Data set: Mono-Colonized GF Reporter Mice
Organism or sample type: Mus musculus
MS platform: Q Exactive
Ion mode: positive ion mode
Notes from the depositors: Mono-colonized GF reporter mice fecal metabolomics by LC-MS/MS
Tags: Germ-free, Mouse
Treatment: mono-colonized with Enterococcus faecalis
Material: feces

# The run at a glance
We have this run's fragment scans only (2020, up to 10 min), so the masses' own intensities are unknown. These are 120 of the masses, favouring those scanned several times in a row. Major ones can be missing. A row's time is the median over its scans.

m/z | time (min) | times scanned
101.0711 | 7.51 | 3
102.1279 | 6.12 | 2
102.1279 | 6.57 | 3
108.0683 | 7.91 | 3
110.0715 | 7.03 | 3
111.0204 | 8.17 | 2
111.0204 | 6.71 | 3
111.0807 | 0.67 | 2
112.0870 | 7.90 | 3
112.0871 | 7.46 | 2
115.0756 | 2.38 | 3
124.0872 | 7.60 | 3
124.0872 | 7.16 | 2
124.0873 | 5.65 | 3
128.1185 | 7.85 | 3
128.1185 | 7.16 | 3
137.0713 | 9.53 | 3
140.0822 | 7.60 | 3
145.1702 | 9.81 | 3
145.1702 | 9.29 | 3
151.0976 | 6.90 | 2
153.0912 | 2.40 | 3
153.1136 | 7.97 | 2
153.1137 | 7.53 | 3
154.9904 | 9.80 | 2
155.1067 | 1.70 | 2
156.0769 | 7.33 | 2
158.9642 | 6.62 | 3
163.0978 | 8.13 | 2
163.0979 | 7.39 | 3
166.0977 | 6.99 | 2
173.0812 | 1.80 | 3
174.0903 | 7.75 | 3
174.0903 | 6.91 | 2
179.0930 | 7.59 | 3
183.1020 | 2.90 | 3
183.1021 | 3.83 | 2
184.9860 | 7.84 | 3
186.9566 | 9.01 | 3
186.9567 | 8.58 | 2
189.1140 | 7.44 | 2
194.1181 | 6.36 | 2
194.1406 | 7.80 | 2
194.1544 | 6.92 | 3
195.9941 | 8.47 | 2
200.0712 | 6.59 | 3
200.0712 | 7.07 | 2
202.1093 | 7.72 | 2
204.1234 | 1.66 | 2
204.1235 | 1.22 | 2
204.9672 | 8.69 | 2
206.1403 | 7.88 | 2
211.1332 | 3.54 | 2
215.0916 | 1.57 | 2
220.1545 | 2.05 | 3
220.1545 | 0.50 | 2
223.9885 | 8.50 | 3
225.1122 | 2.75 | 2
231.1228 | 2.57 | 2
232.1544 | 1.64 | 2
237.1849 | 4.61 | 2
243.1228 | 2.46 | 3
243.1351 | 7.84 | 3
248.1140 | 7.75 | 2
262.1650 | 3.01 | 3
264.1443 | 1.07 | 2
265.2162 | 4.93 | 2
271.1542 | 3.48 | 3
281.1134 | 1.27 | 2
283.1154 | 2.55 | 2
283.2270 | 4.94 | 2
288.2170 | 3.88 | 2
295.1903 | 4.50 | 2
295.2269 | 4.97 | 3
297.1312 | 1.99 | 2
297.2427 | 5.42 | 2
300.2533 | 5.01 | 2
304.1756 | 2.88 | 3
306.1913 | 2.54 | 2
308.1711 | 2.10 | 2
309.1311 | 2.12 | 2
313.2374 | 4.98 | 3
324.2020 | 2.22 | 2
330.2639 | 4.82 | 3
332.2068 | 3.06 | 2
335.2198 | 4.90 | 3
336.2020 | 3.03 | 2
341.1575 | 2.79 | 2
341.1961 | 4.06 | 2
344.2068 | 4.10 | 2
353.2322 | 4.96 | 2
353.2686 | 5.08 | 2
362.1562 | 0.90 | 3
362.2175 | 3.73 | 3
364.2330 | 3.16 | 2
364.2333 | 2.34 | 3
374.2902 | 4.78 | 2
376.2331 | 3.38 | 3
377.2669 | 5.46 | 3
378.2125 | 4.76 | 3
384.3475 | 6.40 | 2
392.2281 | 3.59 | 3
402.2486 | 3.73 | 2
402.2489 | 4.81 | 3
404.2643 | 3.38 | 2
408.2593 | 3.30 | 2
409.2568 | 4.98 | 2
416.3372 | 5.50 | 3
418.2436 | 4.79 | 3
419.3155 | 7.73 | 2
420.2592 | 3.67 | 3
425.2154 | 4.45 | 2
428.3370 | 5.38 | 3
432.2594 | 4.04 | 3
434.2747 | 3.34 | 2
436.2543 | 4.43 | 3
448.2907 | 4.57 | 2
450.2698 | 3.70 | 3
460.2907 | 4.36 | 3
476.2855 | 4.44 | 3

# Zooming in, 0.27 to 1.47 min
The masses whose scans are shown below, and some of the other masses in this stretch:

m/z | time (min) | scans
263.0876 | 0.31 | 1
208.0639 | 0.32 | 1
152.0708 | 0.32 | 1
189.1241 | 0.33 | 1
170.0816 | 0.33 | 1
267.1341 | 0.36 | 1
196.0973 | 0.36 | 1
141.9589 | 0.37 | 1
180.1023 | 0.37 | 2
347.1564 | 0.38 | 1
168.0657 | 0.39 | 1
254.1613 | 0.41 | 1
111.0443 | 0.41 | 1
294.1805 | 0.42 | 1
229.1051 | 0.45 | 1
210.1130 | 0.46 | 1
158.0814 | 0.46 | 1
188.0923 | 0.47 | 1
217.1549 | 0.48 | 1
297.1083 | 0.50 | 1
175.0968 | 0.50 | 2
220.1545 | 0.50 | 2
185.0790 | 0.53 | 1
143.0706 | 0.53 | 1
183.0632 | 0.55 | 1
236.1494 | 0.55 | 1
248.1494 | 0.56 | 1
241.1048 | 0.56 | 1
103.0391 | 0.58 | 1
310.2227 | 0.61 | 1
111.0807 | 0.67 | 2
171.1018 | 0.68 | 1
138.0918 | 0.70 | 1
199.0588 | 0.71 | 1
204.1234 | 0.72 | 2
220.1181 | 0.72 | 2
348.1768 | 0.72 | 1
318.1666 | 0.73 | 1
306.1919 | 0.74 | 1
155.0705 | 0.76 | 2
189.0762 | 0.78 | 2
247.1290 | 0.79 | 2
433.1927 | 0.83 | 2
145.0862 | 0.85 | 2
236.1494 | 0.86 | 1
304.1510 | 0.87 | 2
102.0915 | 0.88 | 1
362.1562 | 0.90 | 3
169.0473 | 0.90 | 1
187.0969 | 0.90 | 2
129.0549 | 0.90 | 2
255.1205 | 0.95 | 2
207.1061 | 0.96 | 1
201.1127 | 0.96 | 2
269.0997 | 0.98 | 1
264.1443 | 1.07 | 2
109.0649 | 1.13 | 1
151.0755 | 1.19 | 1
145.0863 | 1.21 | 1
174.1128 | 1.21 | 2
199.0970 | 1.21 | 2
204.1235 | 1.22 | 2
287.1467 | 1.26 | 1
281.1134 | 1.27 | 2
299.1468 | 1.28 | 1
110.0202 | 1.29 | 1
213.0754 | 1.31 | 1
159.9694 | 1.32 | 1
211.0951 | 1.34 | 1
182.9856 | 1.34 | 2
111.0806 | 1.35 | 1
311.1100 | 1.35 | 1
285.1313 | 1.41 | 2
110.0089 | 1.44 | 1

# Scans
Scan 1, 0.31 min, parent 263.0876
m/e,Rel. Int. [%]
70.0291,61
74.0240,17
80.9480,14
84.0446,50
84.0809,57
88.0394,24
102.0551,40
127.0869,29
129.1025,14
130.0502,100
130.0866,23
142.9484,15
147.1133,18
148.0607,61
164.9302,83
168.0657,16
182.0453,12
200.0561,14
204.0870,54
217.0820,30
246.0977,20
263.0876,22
[M+H]+ of C9H14N2O7; a weak lead is Asp-Glu, NC(CC(=O)O)C(=O)NC(CCC(=O)O)C(=O)O or something close to it.
Annotated peaks:
- 263.0876 C9H15N2O7+ precursor
- 217.0820 C8H13N2O5+ (CH2O2 lost)
- 204.0870 C8H14NO5+ (CHNO2 lost)
- 200.0561 C8H10NO5+ (CH5NO2 lost)
- 182.0453 C8H8NO4+
- 168.0657 C8H10NO3+ (CH5NO4 lost)
- 148.0607 C5H10NO4+
- 147.1133 C6H15N2O2+
- 130.0866 C6H12NO2+
- 130.0502 C5H8NO3+
- 129.1025 C6H13N2O+
- 127.0869 C6H11N2O+
- 102.0551 C4H8NO2+
- 88.0394 C3H6NO2+
- 84.0809 C5H10N+
- 84.0446 C4H6NO+
- 74.0240 C2H4NO2+
- 70.0291 C3H4NO+

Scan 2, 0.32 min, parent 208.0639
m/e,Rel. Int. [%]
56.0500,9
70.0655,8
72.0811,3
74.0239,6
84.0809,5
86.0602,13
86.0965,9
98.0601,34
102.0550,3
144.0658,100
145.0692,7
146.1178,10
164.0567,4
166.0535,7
[M+H]+ of C7H13NO4S; best candidate, uncertain: N-Acetylmethionine sulfoxide, CC(=O)NC(CCS(C)=O)C(=O)O. Class: Carboxylic acids and derivatives.
Annotated peaks:
- 166.0535 C5H12NO3S+ (C2H2O lost)
- 144.0658 C6H10NO3+ (CH4OS lost)
- 98.0601 C5H8NO+
- 86.0965 C5H12N+
- 86.0602 C4H8NO+
- 84.0809 C5H10N+
- 74.0239 C2H4NO2+
- 70.0655 C4H8N+
- 56.0500 C3H6N+
Chance of each structure for C7H13NO4S [M+H]+:
- N-Acetylmethionine sulfoxide, CC(=O)NC(CCS(C)=O)C(=O)O, p=0.63
- not listed, p=0.37

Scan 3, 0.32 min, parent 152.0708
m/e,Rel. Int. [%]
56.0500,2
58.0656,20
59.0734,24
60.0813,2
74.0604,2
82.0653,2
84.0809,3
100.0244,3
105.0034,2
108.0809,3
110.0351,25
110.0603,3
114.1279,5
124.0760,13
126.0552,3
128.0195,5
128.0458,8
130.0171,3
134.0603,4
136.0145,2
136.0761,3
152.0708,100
Ion formula probably C8H10NO2+.

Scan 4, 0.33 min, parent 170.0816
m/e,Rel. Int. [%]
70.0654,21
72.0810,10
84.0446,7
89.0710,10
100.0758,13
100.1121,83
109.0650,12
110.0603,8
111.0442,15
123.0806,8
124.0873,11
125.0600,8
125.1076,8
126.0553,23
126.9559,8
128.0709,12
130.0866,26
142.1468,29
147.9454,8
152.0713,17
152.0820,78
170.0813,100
Ion formula probably C8H12NO3+.

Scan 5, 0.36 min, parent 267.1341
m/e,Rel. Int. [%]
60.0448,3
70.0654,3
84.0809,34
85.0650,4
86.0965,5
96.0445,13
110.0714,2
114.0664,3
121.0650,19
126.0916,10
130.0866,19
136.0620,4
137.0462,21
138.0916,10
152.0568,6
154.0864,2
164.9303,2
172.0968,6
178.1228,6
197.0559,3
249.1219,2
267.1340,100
Ion formula C13H19N2O4+; adduct and structure open. Class: Carboxylic acids and derivatives. This scan alone may not settle the call.
Annotated peaks:
- 267.1340 C13H19N2O4+ precursor
- 197.0559 C8H9N2O4+ (C5H10 lost)
- 178.1228 C11H16NO+ (C2H3NO3 lost)
- 172.0968 C8H14NO3+ (C5H5NO lost)
- 154.0864 C8H12NO2+
- 138.0916 C8H12NO+
- 130.0866 C6H12NO2+
- 126.0916 C7H12NO+
- 121.0650 C8H9O+
- 96.0445 C5H6NO+
- 86.0965 C5H12N+
- 85.0650 C5H9O+
- 84.0809 C5H10N+
- 70.0654 C4H8N+
- 60.0448 C2H6NO+
Chance of each structure for C13H18N2O4 [M+H]+:
- CC(=O)NC(CCCCn1ccc(=O)cc1)C(=O)O (in silico), p=0.10
- CC(=O)NC(CCCC[n+]1cccc(O)c1)C(=O)[O-] (in silico), p=0.03
- not listed, p=0.87

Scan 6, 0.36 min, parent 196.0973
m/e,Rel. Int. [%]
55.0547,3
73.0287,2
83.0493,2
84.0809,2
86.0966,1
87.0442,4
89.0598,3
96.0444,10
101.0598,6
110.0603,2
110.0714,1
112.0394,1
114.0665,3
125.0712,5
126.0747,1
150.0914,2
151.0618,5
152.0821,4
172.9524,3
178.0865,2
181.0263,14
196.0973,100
Ion C10H14NO3+, likely [M+H]+ of C10H13NO3; structure open. This scan alone may not settle the call.
Annotated peaks:
- 196.0973 C10H14NO3+ precursor
- 178.0865 C10H12NO2+ (H2O lost)
- 150.0914 C9H12NO+ (CH2O2 lost)
- 112.0394 C5H6NO2+ (C5H8O lost)
- 110.0603 C6H8NO+ (C4H6O2 lost)
- 101.0598 C5H9O2+ (C5H5NO lost)
- 96.0444 C5H6NO+
- 89.0598 C4H9O2+
- 87.0442 C4H7O2+
- 84.0809 C5H10N+
- 83.0493 C5H7O+
- 73.0287 C3H5O2+
- 55.0547 C4H7+

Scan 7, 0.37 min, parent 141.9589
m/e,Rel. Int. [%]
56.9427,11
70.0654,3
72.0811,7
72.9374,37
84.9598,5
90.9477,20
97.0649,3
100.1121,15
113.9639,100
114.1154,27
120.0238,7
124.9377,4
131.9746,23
Reads as inorganic or metal-containing ion.

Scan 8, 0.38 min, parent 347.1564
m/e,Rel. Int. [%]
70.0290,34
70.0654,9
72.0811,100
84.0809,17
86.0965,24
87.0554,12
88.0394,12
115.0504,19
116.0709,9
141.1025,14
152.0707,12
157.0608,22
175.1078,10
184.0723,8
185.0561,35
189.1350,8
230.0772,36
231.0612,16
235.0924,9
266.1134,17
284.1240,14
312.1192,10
Ion C13H23N4O7+, likely [M+H]+ of C13H22N4O7; structure open.
Annotated peaks:
- 312.1192 C13H18N3O6+ (H2O + NH3 lost)
- 284.1240 C12H18N3O5+ (CH5NO2 lost)
- 266.1134 C12H16N3O4+
- 235.0924 C8H15N2O6+
- 231.0612 C8H11N2O6+
- 230.0772 C8H12N3O5+
- 189.1350 C7H17N4O2+
- 185.0561 C7H9N2O4+
- 175.1078 C7H15N2O3+
- 157.0608 C6H9N2O3+
- 152.0707 C8H10NO2+
- 141.1025 C7H13N2O+
- 116.0709 C5H10NO2+
- 115.0504 C4H7N2O2+
- 88.0394 C3H6NO2+
- 87.0554 C3H7N2O+
- 86.0965 C5H12N+
- 84.0809 C5H10N+
- 72.0811 C4H10N+
- 70.0654 C4H8N+
- 70.0290 C3H4NO+
Chance of each structure for C13H22N4O7 [M+H]+:
- Asp-Asn-Val, CC(C)C(NC(=O)C(CC(N)=O)NC(=O)C(N)CC(=O)O)C(=O)O, p=0.07
- Asn-Asp-Val, CC(C)C(NC(=O)C(CC(=O)O)NC(=O)C(N)CC(N)=O)C(=O)O, p=0.06
- not listed, p=0.87

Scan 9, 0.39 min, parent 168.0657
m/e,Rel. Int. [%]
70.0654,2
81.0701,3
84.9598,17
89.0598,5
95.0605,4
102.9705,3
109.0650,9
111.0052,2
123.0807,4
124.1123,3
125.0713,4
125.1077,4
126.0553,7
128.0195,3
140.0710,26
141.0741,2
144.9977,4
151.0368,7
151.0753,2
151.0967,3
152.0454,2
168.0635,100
Precursor loses CO to 140.0710, C2H2O to 126.0553. By mass alone: 152.0454 C6H6N3O2+, 140.0710 C7H10NO2+, 126.0553 C6H8NO2+, 109.0650 C7H9O+, 95.0605 C5H7N2+, 89.0598 C4H9O2+, 81.0701 C6H9+, 70.0654 C4H8N+. Possible markers: 89.0598 (polyethylene glycol unit).

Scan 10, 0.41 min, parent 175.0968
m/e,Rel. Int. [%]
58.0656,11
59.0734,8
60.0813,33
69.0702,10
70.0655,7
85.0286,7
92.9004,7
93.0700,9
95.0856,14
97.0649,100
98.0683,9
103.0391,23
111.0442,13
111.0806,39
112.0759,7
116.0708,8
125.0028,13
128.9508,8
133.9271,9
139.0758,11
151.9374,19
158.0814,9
Ion C8H15O4+, likely [M+H]+ of C8H14O4; structure open.
Annotated peaks:
- 139.0758 C8H11O2+ (2 H2O lost)
- 111.0806 C7H11O+ (CH2O2 + H2O lost)
- 111.0442 C6H7O2+
- 103.0391 C4H7O3+ (C4H8O lost)
- 97.0649 C6H9O+ (C2H6O3 lost)
- 95.0856 C7H11+ (CH4O4 lost)
- 93.0700 C7H9+
- 85.0286 C4H5O2+ (C4H10O2 lost)
- 69.0702 C5H9+

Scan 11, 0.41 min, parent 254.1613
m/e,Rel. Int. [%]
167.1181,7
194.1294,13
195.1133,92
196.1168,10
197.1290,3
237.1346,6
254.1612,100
[M+H]+ of C11H19N5O2; a weak lead is Verpacamide A, NC(N)=NCCCC1NC(=O)C2CCCN2C1=O or something close to it. Class: Carboxylic acids and derivatives.
Annotated peaks:
- 254.1612 C11H20N5O2+ precursor
- 237.1346 C11H17N4O2+ (NH3 lost)
- 195.1133 C10H15N2O2+ (CH5N3 lost)
- 194.1294 C10H16N3O+ (CH4N2O lost)
- 167.1181 C9H15N2O+ (C2H5N3O lost)

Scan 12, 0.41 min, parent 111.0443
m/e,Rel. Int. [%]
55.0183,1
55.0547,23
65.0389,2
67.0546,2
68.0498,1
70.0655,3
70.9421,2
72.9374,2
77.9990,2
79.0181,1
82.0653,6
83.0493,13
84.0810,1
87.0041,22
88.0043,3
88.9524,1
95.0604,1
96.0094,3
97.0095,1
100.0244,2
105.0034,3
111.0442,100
Precursor loses CO to 83.0493, CO2 to 67.0546. By mass alone: 83.0493 C5H7O+, 67.0546 C5H7+, 65.0389 C5H5+, 55.0547 C4H7+, 55.0183 C3H3O+.

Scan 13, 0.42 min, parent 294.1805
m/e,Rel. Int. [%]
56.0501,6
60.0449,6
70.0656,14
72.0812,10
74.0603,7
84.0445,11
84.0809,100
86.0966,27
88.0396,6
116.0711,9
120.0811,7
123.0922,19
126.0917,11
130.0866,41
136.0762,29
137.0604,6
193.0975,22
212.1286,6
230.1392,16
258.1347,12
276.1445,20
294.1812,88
Ion formula probably C15H24N3O3+.
Annotated peaks:
- 294.1812 C15H24N3O3+ precursor
- 212.1286 C11H18NO3+ (C4H6N2 lost)
- 193.0975 C10H13N2O2+
- 137.0604 C8H9O2+
- 136.0762 C8H10NO+
- 130.0866 C6H12NO2+
- 126.0917 C7H12NO+
- 120.0811 C8H10N+
- 116.0711 C5H10NO2+
- 88.0396 C3H6NO2+
- 86.0966 C5H12N+
- 84.0809 C5H10N+
- 84.0445 C4H6NO+
- 74.0603 C3H8NO+
- 72.0812 C4H10N+
- 70.0656 C4H8N+
- 60.0449 C2H6NO+
- 56.0501 C3H6N+

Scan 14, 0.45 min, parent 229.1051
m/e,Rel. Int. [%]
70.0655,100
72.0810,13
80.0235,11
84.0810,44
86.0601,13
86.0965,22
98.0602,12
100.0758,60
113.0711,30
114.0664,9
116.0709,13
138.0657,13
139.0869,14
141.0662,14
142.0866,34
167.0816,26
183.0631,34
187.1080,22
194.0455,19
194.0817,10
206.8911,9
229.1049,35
Precursor loses C2H6O to 183.0631. By mass alone: 139.0869 C7H11N2O+, 138.0657 C6H8N3O+, 114.0664 C4H8N3O+, 113.0711 C5H9N2O+, 100.0758 C5H10NO+, 98.0602 C5H8NO+, 86.0965 C5H12N+, 86.0601 C4H8NO+, 84.0810 C5H10N+, 72.0810 C4H10N+, 70.0655 C4H8N+. Possible markers: 86.0965 (leucine or isoleucine immonium), 84.0810 (lysine or pipecolate immonium), 70.0655 (proline immonium).

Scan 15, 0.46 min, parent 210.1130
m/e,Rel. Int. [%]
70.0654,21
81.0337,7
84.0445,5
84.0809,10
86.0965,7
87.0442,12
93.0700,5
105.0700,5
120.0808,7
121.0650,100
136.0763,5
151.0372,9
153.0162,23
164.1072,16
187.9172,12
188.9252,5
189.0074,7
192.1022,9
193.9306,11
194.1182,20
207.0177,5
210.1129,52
Ion C11H16NO3+, likely [M+H]+ of C11H15NO3; structure open.
Annotated peaks:
- 210.1129 C11H16NO3+ precursor
- 192.1022 C11H14NO2+ (H2O lost)
- 164.1072 C10H14NO+ (CH2O2 lost)
- 136.0763 C8H10NO+ (C3H6O2 lost)
- 121.0650 C8H9O+ (C3H7NO2 lost)
- 120.0808 C8H10N+ (C3H6O3 lost)
- 105.0700 C8H9+
- 93.0700 C7H9+
- 87.0442 C4H7O2+
- 86.0965 C5H12N+
- 84.0809 C5H10N+
- 84.0445 C4H6NO+
- 81.0337 C5H5O+
- 70.0654 C4H8N+

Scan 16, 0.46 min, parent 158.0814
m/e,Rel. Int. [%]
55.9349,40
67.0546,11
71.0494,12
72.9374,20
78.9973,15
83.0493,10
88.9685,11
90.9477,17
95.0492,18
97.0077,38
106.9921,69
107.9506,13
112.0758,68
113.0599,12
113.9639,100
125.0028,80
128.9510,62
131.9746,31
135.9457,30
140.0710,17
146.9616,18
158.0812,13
Ion C7H12NO3+, likely [M+H]+ of C7H11NO3; structure open. Some main peaks are unassigned, so the spectrum may be mixed.

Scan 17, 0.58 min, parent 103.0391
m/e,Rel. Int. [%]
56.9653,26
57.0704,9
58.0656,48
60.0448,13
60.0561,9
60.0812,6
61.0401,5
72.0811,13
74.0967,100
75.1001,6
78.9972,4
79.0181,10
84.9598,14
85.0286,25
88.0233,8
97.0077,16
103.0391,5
Ion formula C4H7O3+; adduct and structure open. This scan alone may not settle the call.

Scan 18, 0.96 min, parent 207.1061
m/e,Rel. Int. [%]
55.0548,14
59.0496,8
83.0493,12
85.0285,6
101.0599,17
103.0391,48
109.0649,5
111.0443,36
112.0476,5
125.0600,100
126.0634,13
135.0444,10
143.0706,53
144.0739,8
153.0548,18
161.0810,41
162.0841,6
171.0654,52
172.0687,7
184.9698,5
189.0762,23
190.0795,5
Ion C8H16NO5+, likely [M+NH4]+ of C8H12O5; structure open. The selected precursor is its M+1 isotope peak.

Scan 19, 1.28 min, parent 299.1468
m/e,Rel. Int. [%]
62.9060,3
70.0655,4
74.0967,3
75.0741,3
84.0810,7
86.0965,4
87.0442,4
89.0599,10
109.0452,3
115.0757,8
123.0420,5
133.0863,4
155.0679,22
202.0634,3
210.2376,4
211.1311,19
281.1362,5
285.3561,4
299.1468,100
Precursor loses H2O to 281.1362. By mass alone: 133.0863 C6H13O3+, 115.0757 C6H11O2+, 89.0599 C4H9O2+, 87.0442 C4H7O2+, 86.0965 C5H12N+, 84.0810 C5H10N+, 74.0967 C4H12N+, 70.0655 C4H8N+. Possible markers: 133.0863 (polyethylene glycol unit), 89.0599 (polyethylene glycol unit), 86.0965 (leucine or isoleucine immonium).

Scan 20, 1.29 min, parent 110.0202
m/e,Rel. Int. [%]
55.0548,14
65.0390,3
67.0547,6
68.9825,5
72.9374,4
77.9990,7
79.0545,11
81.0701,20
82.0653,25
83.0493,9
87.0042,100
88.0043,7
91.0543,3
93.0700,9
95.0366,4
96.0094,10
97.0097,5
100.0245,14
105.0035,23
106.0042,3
Reads as inorganic or metal-containing ion.

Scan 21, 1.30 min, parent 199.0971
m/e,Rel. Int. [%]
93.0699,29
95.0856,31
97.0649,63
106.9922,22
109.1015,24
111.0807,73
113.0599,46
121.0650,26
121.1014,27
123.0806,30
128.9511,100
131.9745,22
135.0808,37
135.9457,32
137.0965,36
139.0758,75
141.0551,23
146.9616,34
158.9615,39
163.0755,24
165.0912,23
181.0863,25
Ion formula probably C10H15O4+.
Annotated peaks:
- 181.0863 C10H13O3+ (H2O lost)
- 163.0755 C10H11O2+ (2 H2O lost)
- 141.0551 C7H9O3+ (C3H6O lost)
- 139.0758 C8H11O2+ (C2H4O2 lost)
- 135.0808 C9H11O+ (CH2O2 + H2O lost)
- 121.0650 C8H9O+ (C2H6O3 lost)
- 113.0599 C6H9O2+ (C4H6O2 lost)
- 111.0807 C7H11O+ (C3H4O3 lost)
- 109.1015 C8H13+ (C2H2O4 lost)
- 97.0649 C6H9O+
- 95.0856 C7H11+
- 93.0699 C7H9+

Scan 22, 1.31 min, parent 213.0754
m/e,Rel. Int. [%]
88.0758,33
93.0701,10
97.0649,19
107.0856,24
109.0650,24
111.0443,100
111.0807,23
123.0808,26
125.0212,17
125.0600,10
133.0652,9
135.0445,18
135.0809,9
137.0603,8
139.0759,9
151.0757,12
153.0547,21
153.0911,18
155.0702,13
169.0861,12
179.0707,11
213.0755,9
Ion formula probably C10H13O5+. The call may need more than this one scan.
Annotated peaks:
- 213.0755 C10H13O5+ precursor
- 169.0861 C9H13O3+ (CO2 lost)
- 155.0702 C8H11O3+ (C2H2O2 lost)
- 153.0547 C8H9O3+ (C2H4O2 lost)
- 151.0757 C9H11O2+ (CH2O3 lost)
- 139.0759 C8H11O2+ (C2H2O3 lost)
- 137.0603 C8H9O2+ (C2H4O3 lost)
- 135.0809 C9H11O+ (CH2O4 lost)
- 135.0445 C8H7O2+ (C2H6O3 lost)
- 133.0652 C9H9O+ (CH4O4 lost)
- 125.0600 C7H9O2+ (C3H4O3 lost)
- 111.0807 C7H11O+
- 111.0443 C6H7O2+
- 109.0650 C7H9O+
- 107.0856 C8H11+
- 97.0649 C6H9O+
- 93.0701 C7H9+

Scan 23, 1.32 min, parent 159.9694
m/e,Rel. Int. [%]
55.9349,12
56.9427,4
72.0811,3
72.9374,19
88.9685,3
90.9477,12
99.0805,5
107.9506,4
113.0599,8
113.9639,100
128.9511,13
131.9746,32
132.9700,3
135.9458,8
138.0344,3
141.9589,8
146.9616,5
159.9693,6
Reads as inorganic or metal-containing ion.

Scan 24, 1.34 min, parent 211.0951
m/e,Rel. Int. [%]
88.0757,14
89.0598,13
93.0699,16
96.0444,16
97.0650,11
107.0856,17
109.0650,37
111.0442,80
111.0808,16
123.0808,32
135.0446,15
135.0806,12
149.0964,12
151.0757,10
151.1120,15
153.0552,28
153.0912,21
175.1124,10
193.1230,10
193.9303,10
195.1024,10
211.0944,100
Ion formula probably C9H16NaO4+. The call may need more than this one scan.
Annotated peaks:
- 211.0944 C9H16NaO4+ precursor
- 153.0912 C9H13O2+
- 151.0757 C9H11O2+
- 135.0806 C9H11O+
- 111.0808 C7H11O+
- 111.0442 C6H7O2+
- 109.0650 C7H9O+
- 107.0856 C8H11+
- 97.0650 C6H9O+
- 93.0699 C7H9+
- 89.0598 C4H9O2+

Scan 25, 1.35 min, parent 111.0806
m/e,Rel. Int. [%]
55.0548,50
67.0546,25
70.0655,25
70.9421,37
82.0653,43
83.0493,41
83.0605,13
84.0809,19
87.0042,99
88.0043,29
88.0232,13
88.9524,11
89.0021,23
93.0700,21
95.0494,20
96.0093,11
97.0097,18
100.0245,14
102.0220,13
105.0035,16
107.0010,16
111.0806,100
Precursor loses H2O to 93.0700, C2H4 to 83.0493. By mass alone: 95.0494 C6H7O+, 93.0700 C7H9+, 83.0605 C4H7N2+, 83.0493 C5H7O+, 82.0653 C5H8N+, 70.0655 C4H8N+, 67.0546 C5H7+, 55.0548 C4H7+. Possible markers: 70.0655 (proline immonium).

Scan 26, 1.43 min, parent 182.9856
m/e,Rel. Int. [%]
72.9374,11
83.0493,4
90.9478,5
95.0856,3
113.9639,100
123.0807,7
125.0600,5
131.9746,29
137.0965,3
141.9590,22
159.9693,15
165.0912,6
Reads as inorganic or metal-containing ion.

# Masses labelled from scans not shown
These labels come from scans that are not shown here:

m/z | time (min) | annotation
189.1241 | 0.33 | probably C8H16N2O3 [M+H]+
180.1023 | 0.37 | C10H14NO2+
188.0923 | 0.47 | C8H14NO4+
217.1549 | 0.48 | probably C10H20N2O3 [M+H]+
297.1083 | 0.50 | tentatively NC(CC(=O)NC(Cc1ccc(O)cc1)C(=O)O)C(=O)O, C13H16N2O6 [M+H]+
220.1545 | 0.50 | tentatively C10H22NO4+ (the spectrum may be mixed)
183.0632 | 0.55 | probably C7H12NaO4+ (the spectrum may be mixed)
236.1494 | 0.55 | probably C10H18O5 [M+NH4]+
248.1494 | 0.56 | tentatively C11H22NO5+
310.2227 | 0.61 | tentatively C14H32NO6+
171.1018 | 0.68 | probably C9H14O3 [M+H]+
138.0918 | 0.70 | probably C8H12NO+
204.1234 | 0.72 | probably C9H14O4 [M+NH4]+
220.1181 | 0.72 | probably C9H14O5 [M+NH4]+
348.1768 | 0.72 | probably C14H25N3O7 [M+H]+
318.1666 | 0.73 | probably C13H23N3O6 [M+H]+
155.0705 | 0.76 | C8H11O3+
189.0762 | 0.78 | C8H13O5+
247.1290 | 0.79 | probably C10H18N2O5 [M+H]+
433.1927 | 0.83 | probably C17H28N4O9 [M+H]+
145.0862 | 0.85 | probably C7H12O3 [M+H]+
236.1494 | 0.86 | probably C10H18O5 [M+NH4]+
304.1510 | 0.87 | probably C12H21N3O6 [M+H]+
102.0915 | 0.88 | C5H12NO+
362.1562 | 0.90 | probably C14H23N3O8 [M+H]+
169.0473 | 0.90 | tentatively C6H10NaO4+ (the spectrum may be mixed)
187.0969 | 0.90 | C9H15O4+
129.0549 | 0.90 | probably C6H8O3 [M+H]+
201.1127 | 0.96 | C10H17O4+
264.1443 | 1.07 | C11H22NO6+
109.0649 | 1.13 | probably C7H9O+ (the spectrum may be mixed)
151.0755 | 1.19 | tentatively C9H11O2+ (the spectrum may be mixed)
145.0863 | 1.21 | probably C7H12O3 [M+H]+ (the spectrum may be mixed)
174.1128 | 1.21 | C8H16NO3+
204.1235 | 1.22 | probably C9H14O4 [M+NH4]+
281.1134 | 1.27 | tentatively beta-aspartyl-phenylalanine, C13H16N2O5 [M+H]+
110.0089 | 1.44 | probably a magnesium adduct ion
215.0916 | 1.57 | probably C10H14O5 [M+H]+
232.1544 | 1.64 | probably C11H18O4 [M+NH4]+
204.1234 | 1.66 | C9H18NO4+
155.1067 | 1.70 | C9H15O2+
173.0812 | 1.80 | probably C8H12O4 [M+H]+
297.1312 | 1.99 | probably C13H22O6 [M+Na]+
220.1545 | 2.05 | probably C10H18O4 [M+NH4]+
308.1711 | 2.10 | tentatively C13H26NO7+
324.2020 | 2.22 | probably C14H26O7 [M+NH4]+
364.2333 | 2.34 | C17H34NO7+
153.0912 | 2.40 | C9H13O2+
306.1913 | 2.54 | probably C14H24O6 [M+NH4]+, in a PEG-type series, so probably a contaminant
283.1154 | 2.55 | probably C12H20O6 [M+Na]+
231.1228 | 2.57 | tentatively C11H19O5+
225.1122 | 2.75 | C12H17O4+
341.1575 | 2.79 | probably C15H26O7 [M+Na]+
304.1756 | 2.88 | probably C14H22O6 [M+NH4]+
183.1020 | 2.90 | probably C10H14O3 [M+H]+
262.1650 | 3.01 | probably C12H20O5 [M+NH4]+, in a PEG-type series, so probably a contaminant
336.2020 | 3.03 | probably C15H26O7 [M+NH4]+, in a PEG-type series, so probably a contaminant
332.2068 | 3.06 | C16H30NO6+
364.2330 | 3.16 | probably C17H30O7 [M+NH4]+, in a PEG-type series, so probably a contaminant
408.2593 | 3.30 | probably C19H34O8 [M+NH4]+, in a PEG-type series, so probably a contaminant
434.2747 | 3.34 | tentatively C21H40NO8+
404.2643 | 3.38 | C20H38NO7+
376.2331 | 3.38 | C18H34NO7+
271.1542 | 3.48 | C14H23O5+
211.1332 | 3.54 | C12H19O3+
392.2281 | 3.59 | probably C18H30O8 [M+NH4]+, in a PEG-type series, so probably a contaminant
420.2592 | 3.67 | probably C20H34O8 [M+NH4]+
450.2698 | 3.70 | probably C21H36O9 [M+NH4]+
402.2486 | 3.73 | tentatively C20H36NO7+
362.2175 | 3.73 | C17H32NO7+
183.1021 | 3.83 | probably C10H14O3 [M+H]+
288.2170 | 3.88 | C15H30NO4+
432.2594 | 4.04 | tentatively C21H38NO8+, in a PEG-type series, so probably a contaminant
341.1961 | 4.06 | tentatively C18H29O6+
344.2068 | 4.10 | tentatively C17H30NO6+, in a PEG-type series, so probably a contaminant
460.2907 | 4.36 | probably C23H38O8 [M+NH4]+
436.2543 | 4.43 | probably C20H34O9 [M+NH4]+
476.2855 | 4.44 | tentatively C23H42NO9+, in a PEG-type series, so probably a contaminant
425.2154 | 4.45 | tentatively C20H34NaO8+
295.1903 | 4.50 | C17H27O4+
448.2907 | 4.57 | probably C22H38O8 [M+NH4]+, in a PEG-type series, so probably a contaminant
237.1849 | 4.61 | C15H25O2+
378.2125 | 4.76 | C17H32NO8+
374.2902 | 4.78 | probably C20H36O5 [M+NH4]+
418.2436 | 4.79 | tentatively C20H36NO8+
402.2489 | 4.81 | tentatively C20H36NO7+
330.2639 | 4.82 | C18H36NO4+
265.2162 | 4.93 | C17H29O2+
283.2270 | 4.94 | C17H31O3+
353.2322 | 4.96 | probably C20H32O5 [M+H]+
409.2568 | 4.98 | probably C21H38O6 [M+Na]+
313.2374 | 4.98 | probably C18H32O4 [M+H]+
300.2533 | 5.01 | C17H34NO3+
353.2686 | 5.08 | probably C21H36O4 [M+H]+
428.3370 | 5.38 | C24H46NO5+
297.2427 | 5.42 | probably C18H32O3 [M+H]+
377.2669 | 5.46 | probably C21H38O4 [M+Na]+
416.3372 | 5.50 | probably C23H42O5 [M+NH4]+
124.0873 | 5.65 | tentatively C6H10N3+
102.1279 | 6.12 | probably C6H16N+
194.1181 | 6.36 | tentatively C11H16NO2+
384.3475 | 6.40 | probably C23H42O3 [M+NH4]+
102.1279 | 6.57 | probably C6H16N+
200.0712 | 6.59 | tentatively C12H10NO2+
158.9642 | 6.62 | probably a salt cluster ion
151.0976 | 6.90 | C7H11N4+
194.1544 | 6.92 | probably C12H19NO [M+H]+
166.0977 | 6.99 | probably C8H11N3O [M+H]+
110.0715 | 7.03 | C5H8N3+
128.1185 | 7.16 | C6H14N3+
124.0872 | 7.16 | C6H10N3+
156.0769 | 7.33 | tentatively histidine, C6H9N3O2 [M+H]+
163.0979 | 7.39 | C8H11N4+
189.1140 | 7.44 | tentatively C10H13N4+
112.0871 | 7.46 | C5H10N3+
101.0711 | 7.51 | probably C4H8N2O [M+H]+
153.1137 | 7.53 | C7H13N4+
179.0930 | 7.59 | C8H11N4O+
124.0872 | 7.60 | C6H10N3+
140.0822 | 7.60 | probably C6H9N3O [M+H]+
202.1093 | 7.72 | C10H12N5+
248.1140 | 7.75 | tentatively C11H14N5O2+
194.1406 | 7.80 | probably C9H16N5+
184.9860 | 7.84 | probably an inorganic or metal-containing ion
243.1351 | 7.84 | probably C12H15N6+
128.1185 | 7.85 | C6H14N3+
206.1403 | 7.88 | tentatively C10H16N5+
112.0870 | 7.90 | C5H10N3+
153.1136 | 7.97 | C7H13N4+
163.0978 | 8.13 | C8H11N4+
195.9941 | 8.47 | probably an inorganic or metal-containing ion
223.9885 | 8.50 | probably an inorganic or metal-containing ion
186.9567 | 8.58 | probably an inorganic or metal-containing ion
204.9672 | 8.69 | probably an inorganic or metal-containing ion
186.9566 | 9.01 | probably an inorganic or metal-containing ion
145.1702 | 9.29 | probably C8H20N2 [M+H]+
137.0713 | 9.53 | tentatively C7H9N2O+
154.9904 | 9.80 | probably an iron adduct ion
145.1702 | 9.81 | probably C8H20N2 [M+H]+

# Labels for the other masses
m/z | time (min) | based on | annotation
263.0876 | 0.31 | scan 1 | tentatively Asp-Glu or an isomer, C9H14N2O7 [M+H]+
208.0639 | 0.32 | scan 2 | tentatively N-Acetylmethionine sulfoxide, C7H13NO4S [M+H]+
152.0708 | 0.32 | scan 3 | tentatively C8H10NO2+
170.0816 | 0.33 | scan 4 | tentatively C8H12NO3+
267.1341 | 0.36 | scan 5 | probably C13H19N2O4+
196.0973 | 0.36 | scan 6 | probably C10H13NO3 [M+H]+
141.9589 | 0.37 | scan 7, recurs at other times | probably an inorganic or metal-containing ion (perhaps background, or a peak's tail)
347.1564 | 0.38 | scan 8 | probably C13H22N4O7 [M+H]+
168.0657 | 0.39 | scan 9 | no label
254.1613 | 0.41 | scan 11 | tentatively Verpacamide A or an isomer, C11H19N5O2 [M+H]+
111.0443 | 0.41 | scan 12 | no label
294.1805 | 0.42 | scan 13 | tentatively C15H24N3O3+
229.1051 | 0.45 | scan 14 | no label
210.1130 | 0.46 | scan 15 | probably C11H15NO3 [M+H]+
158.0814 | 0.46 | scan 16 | probably C7H11NO3 [M+H]+ (the spectrum may be mixed)
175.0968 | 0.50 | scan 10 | probably C8H14O4 [M+H]+
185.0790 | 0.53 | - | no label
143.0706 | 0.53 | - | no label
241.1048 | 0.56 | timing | probably [M+Na]+ of the molecule that gives 236.1494 (C10H18O5)
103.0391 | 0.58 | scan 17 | probably C4H7O3+
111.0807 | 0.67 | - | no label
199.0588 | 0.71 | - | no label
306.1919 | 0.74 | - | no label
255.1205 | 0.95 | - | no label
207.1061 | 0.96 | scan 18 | perhaps an isotope peak of C8H16NO5+
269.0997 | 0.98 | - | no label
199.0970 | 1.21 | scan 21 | tentatively C10H15O4+
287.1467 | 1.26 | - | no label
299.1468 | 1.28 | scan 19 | no label
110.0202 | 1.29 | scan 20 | probably an inorganic or metal-containing ion
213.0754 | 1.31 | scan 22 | tentatively C10H13O5+
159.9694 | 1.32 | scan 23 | probably an inorganic or metal-containing ion
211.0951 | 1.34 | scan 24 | tentatively C9H16NaO4+
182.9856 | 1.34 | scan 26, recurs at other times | probably an inorganic or metal-containing ion (perhaps background, or a peak's tail)
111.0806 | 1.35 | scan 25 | no label
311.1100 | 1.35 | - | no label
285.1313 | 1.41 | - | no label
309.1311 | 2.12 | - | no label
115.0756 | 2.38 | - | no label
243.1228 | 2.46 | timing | probably [M+H-H2O]+ of the molecule that gives 283.1154 (C12H20O6)
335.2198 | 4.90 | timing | probably [M+Na]+ of the molecule that gives 313.2374 (C18H32O4)
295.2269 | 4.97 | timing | probably [M+H-H2O]+ of the molecule that gives 313.2374 (C18H32O4)
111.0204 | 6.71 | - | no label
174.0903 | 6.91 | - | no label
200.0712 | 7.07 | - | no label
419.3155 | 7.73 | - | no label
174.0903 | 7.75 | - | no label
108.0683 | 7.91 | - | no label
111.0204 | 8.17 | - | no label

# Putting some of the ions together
- At 0.55 min, 2 masses probably come from one molecule, C10H18O5: 236.1494 [M+NH4]+ and 241.1048 [M+Na]+.
- At 2.55 min, 2 masses probably come from one molecule, C12H20O6: 283.1154 [M+Na]+ and 243.1228 [M+H-H2O]+.
- At 4.98 min, 3 masses probably come from one molecule, C18H32O4: 313.2374 [M+H]+, 335.2198 [M+Na]+ and 295.2269 [M+H-H2O]+.